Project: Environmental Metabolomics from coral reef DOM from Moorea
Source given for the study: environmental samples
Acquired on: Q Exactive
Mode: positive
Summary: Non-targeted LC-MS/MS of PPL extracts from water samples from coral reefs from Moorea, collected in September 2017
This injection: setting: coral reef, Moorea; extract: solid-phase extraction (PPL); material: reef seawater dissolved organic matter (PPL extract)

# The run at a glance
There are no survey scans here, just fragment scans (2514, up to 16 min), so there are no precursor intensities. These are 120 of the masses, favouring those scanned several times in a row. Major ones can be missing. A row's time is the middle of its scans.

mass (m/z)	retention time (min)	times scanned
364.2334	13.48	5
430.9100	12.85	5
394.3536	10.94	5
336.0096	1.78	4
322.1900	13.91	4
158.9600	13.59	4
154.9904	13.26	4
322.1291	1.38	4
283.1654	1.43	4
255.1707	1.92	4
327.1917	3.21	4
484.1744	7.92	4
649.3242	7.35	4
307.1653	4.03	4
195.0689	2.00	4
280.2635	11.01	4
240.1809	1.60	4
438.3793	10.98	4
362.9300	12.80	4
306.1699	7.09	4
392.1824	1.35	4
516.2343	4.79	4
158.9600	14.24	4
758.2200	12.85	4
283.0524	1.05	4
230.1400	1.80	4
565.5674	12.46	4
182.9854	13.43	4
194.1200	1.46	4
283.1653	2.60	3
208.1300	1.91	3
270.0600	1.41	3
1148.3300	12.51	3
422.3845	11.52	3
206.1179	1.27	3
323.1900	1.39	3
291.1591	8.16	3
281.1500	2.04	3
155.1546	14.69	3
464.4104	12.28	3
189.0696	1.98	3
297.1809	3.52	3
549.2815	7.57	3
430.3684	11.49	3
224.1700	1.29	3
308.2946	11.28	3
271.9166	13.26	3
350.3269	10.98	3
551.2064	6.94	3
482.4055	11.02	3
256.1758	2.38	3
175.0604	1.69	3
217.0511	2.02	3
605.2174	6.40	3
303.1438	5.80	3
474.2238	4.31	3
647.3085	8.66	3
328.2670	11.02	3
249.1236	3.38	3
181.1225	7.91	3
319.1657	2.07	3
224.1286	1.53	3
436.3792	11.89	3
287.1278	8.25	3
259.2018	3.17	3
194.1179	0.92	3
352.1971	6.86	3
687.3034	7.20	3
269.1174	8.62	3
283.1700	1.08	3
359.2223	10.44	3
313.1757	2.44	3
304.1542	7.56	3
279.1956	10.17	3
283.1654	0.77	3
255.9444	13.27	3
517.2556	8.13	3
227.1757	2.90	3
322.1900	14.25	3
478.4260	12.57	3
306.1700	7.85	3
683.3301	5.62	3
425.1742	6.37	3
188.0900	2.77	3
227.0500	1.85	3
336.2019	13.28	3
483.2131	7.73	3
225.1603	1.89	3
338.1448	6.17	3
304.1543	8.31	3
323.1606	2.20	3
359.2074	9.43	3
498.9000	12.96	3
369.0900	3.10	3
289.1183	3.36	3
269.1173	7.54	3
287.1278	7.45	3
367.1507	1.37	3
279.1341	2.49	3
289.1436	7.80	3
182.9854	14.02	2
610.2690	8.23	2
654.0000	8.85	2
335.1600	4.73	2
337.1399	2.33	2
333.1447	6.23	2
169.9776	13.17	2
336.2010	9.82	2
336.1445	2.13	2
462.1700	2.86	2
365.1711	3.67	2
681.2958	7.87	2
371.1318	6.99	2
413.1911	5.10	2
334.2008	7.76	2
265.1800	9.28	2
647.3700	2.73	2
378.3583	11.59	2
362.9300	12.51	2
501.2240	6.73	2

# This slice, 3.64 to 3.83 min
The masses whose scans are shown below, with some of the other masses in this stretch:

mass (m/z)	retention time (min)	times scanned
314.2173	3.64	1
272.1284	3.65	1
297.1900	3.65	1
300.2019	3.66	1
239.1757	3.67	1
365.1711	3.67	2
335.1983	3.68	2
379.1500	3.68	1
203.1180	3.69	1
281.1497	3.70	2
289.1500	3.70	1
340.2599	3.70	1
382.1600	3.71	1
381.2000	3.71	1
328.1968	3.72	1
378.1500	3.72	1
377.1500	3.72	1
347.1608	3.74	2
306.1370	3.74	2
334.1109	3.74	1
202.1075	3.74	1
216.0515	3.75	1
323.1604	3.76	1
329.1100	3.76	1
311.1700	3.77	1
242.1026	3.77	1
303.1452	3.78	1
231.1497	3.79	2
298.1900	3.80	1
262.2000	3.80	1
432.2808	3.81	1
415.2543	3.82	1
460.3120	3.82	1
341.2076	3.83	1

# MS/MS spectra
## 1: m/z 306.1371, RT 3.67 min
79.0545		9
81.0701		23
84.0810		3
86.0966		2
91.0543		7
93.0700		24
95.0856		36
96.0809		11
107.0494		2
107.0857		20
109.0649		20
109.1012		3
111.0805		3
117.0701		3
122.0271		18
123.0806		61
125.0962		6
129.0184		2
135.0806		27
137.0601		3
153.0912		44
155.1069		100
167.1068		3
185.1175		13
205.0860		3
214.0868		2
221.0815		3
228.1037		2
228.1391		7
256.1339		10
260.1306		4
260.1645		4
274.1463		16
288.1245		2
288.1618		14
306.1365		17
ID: Likely formula C13H23NO5S ([M+H]+, ion C13H24NO5S+). Confidence 0.74.
Annotated peaks:
- 79.0545 C6H7+
- 81.0701 C6H9+
- 91.0543 C7H7+
- 93.0700 C7H9+
- 95.0856 C7H11+
- 96.0809 C6H10N+
- 107.0857 C8H11+
- 109.0649 C7H9O+
- 122.0271 C3H8NO2S+
- 123.0806 C8H11O+
- 125.0962 C8H13O+
- 135.0806 C9H11O+
- 153.0912 C9H13O2+
- 155.1069 C9H15O2+
- 185.1175 C10H17O3+
- 306.1365 C13H24NO5S+ (precursor)

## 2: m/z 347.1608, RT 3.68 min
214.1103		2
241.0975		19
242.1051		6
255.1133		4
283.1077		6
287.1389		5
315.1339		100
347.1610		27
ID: [M+H]+ of C18H22N2O5; a weak lead is COc1cc(-c2nc3c(n2O)C(=O)CC(C)(C)C3)cc(OC)c1OC or something close to it. Confidence 0.52.
Annotated peaks:
- 241.0975 C14H13N2O2+
- 255.1133 C15H15N2O2+ (loss of C3H8O3)
- 283.1077 C16H15N2O3+
- 287.1389 C16H19N2O3+ (loss of C2H4O2)
- 315.1339 C17H19N2O4+ (loss of CH4O)
- 347.1610 C18H23N2O5+ (precursor)

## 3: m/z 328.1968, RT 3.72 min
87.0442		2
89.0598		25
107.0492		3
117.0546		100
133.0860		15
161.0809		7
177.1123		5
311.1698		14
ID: [M+NH4]+ of C13H26O8, probably COC(=O)COCCOCCOCCOCCOCCO. Confidence 0.73.
Annotated peaks:
- 89.0598 C4H9O2+ (*CCOCCO)
- 117.0546 C5H9O3+
- 133.0860 C6H13O3+ (*CCOCCOCCO)
- 161.0809 C7H13O4+
- 177.1123 C8H17O4+ (*CCOCCOCCOCCO)
- 311.1698 C13H27O8+ (loss of NH3)
Chance of each structure for C13H26O8 [M+NH4]+:
- COC(=O)COCCOCCOCCOCCOCCO: 0.73
- something else: 0.27

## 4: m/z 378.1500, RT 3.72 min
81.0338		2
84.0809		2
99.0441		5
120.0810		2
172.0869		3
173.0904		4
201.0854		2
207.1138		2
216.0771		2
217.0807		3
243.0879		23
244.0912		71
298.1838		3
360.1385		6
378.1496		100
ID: Ion formula C17H21N4O6+; adduct and structure open. The selected precursor is its M+1 isotope peak.

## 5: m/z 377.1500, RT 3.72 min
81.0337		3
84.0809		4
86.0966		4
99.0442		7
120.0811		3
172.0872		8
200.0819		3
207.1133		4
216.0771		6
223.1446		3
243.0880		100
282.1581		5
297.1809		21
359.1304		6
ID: Low-mass fragments fit 172.0872 C10H10N3+, 99.0442 C5H7O2+.

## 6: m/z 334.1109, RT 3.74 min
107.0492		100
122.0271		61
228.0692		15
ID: Likely formula C17H19NO4S ([M+H]+, ion C17H20NO4S+). Confidence 0.99.
Annotated peaks:
- 107.0492 C7H7O+
- 122.0271 C3H8NO2S+
- 228.0692 C10H14NO3S+

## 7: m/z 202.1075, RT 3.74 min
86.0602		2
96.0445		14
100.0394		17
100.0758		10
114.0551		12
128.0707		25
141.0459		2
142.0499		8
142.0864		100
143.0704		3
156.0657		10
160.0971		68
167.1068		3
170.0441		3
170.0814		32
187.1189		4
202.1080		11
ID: Ion formula C9H16NO4+; adduct and structure open. Confidence 1.00.
Annotated peaks:
- 96.0445 C5H6NO+
- 100.0394 C4H6NO2+
- 100.0758 C5H10NO+
- 114.0551 C5H8NO2+ (loss of C4H8O2)
- 128.0707 C6H10NO2+ (loss of C3H6O2)
- 142.0499 C6H8NO3+ (loss of C3H8O)
- 142.0864 C7H12NO2+ (loss of C2H4O2)
- 156.0657 C7H10NO3+ (loss of C2H6O)
- 160.0971 C7H14NO3+ (loss of C2H2O)
- 170.0814 C8H12NO3+ (loss of CH4O)
- 202.1080 C9H16NO4+ (precursor)

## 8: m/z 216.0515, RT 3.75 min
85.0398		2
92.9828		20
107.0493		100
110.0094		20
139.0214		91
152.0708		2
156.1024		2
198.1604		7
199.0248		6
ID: Likely formula C9H13NOS2 ([M+H]+, ion C9H14NOS2+). Confidence 0.75.
Annotated peaks:
- 92.9828 C2H5S2+
- 107.0493 C7H7O+
- 110.0094 C2H8NS2+
- 139.0214 C7H7OS+ (loss of C2H7NS)
- 199.0248 C9H11OS2+ (loss of NH3)

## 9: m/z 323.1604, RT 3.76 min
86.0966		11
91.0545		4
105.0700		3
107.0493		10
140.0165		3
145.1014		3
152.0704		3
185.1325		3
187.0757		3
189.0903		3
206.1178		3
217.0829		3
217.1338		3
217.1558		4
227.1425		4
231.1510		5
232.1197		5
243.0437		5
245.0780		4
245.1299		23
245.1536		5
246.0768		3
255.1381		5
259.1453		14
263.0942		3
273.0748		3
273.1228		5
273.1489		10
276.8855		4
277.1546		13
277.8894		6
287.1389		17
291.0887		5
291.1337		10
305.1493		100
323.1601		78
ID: Likely formula C16H22N2O5 ([M+H]+, ion C16H23N2O5+). This scan alone may not settle the call. Confidence 0.71.
Annotated peaks:
- 86.0966 C5H12N+
- 107.0493 C7H7O+
- 259.1453 C15H19N2O2+ (loss of CH2O2 + H2O)
- 273.1228 C15H17N2O3+
- 277.1546 C15H21N2O3+ (loss of CH2O2)
- 287.1389 C16H19N2O3+ (loss of 2 H2O)
- 291.1337 C15H19N2O4+ (loss of CH4O)
- 305.1493 C16H21N2O4+ (loss of H2O)
- 323.1601 C16H23N2O5+ (precursor)

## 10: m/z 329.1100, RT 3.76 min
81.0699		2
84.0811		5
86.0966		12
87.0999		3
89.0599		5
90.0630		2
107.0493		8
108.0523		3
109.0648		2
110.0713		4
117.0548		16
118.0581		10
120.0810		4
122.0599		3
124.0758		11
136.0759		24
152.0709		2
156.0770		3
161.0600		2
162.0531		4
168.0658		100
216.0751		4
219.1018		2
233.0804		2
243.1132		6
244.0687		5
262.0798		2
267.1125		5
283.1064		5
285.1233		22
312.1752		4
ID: Tentative formulas, best first: C12H17N4O7+, score 0.42. Low-mass fragments fit 168.0658 C8H10NO3+, 136.0759 C8H10NO+, 124.0758 C7H10NO+, 117.0548 C5H9O3+, 107.0493 C7H7O+, 89.0599 C4H9O2+, 86.0966 C5H12N+.

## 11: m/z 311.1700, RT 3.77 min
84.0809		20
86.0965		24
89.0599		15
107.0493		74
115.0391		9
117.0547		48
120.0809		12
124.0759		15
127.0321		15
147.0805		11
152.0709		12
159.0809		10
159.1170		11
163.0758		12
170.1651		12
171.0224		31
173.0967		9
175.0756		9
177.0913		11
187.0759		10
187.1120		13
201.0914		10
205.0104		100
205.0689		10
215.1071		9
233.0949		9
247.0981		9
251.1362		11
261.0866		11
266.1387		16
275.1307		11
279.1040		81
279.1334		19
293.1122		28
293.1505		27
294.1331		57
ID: Appears at about the same time as scan 3, and together they fit one molecule, C13H26O8, as [M+NH4]+ there and [M+H]+ here. Going by this scan only: Low-mass fragments fit 170.1651 C9H20N3+, 152.0709 C8H10NO2+, 124.0759 C7H10NO+, 120.0809 C8H10N+, 117.0547 C5H9O3+, 107.0493 C7H7O+, 89.0599 C4H9O2+, 86.0965 C5H12N+, 84.0809 C5H10N+.

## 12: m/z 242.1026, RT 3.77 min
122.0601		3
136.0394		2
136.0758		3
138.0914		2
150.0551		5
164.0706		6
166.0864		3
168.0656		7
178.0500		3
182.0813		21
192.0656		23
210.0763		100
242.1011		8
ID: Ion formula C11H16NO5+; adduct and structure open. Confidence 1.00.
Annotated peaks:
- 150.0551 C8H8NO2+ (loss of C3H8O3)
- 164.0706 C9H10NO2+ (loss of C2H6O3)
- 168.0656 C8H10NO3+ (loss of C3H6O2)
- 182.0813 C9H12NO3+ (loss of C2H4O2)
- 192.0656 C10H10NO3+
- 210.0763 C10H12NO4+ (loss of CH4O)
- 242.1011 C11H16NO5+ (precursor)

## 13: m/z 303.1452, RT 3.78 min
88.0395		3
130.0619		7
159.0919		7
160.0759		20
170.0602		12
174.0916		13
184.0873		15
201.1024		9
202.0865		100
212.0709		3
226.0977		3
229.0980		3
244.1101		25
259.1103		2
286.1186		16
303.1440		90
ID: C15H19N4O3+ fits the precursor's mass; [M+H]+ of C15H18N4O3. Structure not assigned.
Annotated peaks:
- 130.0619 C4H8N3O2+
- 159.0919 C10H11N2+
- 160.0759 C10H10NO+
- 170.0602 C11H8NO+
- 174.0916 C11H12NO+
- 184.0873 C11H10N3+
- 201.1024 C12H13N2O+
- 202.0865 C12H12NO2+
- 286.1186 C15H16N3O3+ (loss of NH3)
- 303.1440 C15H19N4O3+ (precursor)

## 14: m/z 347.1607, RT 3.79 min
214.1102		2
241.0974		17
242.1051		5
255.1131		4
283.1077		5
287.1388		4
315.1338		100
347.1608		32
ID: [M+H]+ of C18H22N2O5; a weak lead is COc1cc(-c2nc3c(n2O)C(=O)CC(C)(C)C3)cc(OC)c1OC or something close to it. Confidence 0.52.
Annotated peaks:
- 241.0974 C14H13N2O2+
- 283.1077 C16H15N2O3+
- 315.1338 C17H19N2O4+ (loss of CH4O)
- 347.1608 C18H23N2O5+ (precursor)

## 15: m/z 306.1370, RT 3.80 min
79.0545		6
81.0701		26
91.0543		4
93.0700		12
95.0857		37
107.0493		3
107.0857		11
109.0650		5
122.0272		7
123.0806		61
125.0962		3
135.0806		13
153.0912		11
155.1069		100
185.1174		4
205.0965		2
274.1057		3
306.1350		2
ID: Best ion formula, uncertain: C13H24NO5S+. Confidence 0.84.
Annotated peaks:
- 79.0545 C6H7+
- 81.0701 C6H9+
- 91.0543 C7H7+
- 93.0700 C7H9+
- 95.0857 C7H11+
- 107.0857 C8H11+
- 109.0650 C7H9O+
- 122.0272 C3H8NO2S+
- 123.0806 C8H11O+
- 135.0806 C9H11O+
- 153.0912 C9H13O2+
- 155.1069 C9H15O2+
- 185.1174 C10H17O3+
- 306.1350 C13H24NO5S+ (precursor)

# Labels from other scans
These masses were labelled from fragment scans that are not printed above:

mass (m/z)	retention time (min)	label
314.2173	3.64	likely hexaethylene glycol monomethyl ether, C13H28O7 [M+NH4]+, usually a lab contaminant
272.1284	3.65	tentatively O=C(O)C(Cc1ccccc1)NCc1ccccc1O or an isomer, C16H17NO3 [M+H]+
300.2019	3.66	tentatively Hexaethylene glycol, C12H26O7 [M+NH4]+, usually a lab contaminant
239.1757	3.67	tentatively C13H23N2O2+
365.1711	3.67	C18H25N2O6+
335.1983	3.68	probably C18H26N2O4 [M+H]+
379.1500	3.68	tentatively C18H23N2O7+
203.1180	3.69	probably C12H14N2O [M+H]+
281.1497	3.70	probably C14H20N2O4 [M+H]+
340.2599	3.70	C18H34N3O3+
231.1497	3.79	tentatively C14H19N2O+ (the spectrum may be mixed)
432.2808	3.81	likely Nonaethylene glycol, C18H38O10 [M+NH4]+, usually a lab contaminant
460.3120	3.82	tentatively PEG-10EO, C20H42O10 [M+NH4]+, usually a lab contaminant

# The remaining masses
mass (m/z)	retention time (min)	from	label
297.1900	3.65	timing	probably [M+H]+ of the molecule that gives 314.2173 (likely hexaethylene glycol monomethyl ether), usually a lab contaminant
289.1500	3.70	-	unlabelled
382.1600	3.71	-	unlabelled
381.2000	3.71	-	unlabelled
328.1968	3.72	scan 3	likely COC(=O)COCCOCCOCCOCCOCCO, C13H26O8 [M+NH4]+, usually a lab contaminant
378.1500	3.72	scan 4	perhaps an isotope peak of C17H21N4O6+
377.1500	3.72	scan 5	unlabelled
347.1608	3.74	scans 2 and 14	tentatively COc1cc(-c2nc3c(n2O)C(=O)CC(C)(C)C3)cc(OC)c1OC or an isomer, C18H22N2O5 [M+H]+
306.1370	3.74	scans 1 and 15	probably C13H23NO5S [M+H]+
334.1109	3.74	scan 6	probably C17H19NO4S [M+H]+
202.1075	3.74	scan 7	C9H16NO4+
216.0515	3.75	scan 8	probably C9H13NOS2 [M+H]+
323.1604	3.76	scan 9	probably C16H22N2O5 [M+H]+
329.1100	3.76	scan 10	unlabelled
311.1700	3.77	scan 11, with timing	probably [M+H]+ of the molecule that gives 328.1968 (likely COC(=O)COCCOCCOCCOCCOCCO), usually a lab contaminant
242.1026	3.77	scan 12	C11H16NO5+
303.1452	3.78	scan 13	probably C15H18N4O3 [M+H]+
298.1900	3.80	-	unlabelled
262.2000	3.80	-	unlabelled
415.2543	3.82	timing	probably [M+H]+ of the molecule that gives 432.2808 (likely Nonaethylene glycol), usually a lab contaminant
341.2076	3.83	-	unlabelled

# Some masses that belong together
- At 3.64 min, 2 masses probably come from one molecule, likely hexaethylene glycol monomethyl ether (C13H28O7), usually a lab contaminant: 314.2173 [M+NH4]+ and 297.1900 [M+H]+.
- At 3.72 min, 2 masses probably come from one molecule, likely COC(=O)COCCOCCOCCOCCOCCO (C13H26O8), usually a lab contaminant: 328.1968 [M+NH4]+ and 311.1700 [M+H]+.
- At 3.81 min, 2 masses probably come from one molecule, likely Nonaethylene glycol (C18H38O10), usually a lab contaminant: 432.2808 [M+NH4]+ and 415.2543 [M+H]+.